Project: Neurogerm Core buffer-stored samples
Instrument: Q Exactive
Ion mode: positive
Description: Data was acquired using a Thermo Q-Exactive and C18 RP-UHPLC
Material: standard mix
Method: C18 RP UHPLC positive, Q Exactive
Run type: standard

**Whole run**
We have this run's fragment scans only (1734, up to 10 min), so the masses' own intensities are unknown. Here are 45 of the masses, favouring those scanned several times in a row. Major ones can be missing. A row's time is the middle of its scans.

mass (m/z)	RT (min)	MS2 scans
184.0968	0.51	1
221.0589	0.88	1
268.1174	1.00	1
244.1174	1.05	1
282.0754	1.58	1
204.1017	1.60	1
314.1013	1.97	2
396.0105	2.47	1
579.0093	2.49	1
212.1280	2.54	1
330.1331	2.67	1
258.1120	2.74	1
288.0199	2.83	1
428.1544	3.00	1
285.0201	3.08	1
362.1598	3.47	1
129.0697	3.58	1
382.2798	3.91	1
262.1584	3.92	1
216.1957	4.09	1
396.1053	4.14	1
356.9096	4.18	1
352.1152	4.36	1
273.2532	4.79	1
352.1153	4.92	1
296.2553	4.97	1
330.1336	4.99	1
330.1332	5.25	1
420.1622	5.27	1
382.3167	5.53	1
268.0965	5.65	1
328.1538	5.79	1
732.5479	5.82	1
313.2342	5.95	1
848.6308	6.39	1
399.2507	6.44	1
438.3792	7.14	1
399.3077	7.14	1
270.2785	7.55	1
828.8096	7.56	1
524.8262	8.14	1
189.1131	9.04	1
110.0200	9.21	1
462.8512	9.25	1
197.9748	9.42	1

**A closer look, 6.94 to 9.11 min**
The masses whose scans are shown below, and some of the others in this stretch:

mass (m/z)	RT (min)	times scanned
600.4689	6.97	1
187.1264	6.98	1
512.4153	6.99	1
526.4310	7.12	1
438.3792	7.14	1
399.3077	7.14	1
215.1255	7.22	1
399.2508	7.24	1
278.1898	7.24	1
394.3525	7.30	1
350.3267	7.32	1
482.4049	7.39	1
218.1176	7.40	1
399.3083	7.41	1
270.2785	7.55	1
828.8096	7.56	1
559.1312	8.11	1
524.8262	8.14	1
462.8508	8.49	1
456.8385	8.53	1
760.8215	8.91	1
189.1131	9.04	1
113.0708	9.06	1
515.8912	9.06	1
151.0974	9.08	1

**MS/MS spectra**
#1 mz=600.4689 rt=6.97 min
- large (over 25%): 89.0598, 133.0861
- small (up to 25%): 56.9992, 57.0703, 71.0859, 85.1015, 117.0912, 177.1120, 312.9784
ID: Neutral formula C30H62O10 ([M+NH4]+); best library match Polidocanol, SMILES CCCCCCCCCCCCOCCOCCOCCOCCOCCOCCOCCOCCOCCO. Chain isomers are possible.
Peak assignments: 177.1120 = C8H17O4+; 133.0861 = C6H13O3+; 117.0912 = C6H13O2+; 89.0598 = C4H9O2+; 85.1015 = C6H13+; 71.0859 = C5H11+; 57.0703 = C4H9+

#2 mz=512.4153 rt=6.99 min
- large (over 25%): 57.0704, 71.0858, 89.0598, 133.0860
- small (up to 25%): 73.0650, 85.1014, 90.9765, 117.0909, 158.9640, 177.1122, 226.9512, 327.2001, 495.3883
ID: Level 3: related to the [M+NH4]+ ion of Polidocanol, CCCCCCCCCCCCOCCOCCOCCOCCOCCOCCOCCOCCOCCO, with -C4H8O2 (-88.0524 Da). So [M+NH4]+ of C26H54O8. Treat the relationship as a lead only.
Peak assignments: 495.3883 = C26H55O8+; 327.2001 = C14H31O8+; 177.1122 = C8H17O4+; 133.0860 = C6H13O3+; 117.0909 = C6H13O2+; 89.0598 = C4H9O2+; 85.1014 = C6H13+; 73.0650 = C4H9O+; 71.0858 = C5H11+; 57.0704 = C4H9+

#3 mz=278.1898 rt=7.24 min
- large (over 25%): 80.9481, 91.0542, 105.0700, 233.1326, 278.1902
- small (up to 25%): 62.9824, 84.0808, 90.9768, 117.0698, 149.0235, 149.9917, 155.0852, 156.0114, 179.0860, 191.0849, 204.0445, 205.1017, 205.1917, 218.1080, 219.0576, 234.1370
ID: Composition C20H24N+; not identified further.
Peak assignments: 278.1902 = C20H24N+ precursor; 233.1326 = C18H17+; 205.1017 = C16H13+; 191.0849 = C15H11+; 179.0860 = C14H11+; 155.0852 = C12H11+; 117.0698 = C9H9+; 105.0700 = C8H9+; 91.0542 = C7H7+; 84.0808 = C5H10N+

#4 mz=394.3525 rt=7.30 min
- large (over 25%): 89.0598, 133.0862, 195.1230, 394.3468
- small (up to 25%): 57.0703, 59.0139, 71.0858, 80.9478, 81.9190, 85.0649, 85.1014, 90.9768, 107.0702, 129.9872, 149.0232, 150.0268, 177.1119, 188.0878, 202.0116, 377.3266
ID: C21H48NO5+; most likely C21H44O5 as [M+NH4]+. No structure assigned.
Peak assignments: 377.3266 = C21H45O5+; 195.1230 = C8H19O5+; 107.0702 = C4H11O3+; 85.1014 = C6H13+; 85.0649 = C5H9O+; 71.0858 = C5H11+; 57.0703 = C4H9+

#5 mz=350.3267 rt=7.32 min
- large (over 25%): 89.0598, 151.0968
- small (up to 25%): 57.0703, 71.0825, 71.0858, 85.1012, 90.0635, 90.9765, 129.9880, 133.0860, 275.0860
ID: C19H44NO4+; most likely C19H40O4 as [M+NH4]+. No structure assigned.
Structure candidates for C19H40O4 [M+NH4]+, most likely first: 2-[2-(2-tridecoxyethoxy)ethoxy]ethanol, CCCCCCCCCCCCCOCCOCCOCCO: 0.50; 2-[2-(2-tridecan-2-yloxyethoxy)ethoxy]ethanol, CCCCCCCCCCCC(C)OCCOCCOCCO: 0.09; none of these: 0.41
Peak assignments: 151.0968 = C6H15O4+; 85.1012 = C6H13+; 71.0858 = C5H11+; 57.0703 = C4H9+

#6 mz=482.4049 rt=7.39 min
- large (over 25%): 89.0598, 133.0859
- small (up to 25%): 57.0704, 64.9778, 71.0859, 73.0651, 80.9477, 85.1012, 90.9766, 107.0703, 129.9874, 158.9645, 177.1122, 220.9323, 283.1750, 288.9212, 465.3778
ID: C25H56NO7+; most likely C25H52O7 as [M+NH4]+. No structure assigned.
Peak assignments: 465.3778 = C25H53O7+; 283.1750 = C12H27O7+; 85.1012 = C6H13+; 73.0651 = C4H9O+; 71.0859 = C5H11+; 57.0704 = C4H9+

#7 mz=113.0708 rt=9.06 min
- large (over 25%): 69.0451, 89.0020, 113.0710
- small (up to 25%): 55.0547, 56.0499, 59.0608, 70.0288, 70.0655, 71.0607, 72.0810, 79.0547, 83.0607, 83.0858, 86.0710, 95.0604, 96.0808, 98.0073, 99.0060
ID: C5H9N2O+; most likely C5H8N2O as [M+H]+. No structure assigned.

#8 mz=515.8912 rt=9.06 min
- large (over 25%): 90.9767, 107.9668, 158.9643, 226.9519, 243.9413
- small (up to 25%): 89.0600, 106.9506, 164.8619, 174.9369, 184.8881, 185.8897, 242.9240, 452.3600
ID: Likely inorganic or metal-containing ion.

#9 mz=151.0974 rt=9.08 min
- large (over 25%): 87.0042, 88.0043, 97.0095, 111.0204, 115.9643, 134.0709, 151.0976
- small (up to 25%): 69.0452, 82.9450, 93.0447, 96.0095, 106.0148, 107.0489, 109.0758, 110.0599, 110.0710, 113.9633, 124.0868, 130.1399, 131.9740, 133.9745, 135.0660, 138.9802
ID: Ion formula probably C7H11N4+. This spectrum alone may not be enough to confirm it. Much of the strong signal is not assigned to this ion.

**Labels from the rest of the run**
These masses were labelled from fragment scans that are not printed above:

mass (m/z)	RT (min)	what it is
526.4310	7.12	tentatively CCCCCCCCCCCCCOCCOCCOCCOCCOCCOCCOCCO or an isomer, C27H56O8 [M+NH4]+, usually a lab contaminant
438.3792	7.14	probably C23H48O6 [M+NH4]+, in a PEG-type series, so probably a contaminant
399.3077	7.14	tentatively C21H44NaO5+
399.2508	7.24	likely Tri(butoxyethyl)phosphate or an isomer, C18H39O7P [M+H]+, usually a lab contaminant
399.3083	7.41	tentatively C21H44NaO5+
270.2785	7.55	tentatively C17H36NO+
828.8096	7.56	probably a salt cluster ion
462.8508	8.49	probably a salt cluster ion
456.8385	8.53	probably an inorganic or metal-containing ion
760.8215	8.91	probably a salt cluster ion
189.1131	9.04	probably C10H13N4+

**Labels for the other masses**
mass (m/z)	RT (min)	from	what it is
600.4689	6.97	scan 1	putatively Polidocanol or an isomer, C30H62O10 [M+NH4]+, usually a lab contaminant
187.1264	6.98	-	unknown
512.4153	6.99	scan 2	probably C26H54O8 [M+NH4]+
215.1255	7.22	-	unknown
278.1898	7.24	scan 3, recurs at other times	C20H24N+ (perhaps background, or a peak's tail)
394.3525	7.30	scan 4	probably C21H44O5 [M+NH4]+, in a PEG-type series, so probably a contaminant
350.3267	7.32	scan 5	probably C19H40O4 [M+NH4]+, in a PEG-type series, so probably a contaminant
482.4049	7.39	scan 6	probably C25H52O7 [M+NH4]+, in a PEG-type series, so probably a contaminant
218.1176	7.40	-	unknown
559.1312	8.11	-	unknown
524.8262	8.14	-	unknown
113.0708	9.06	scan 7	probably C5H8N2O [M+H]+
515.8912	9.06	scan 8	probably an inorganic or metal-containing ion
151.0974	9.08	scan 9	tentatively C7H11N4+ (the spectrum may be mixed)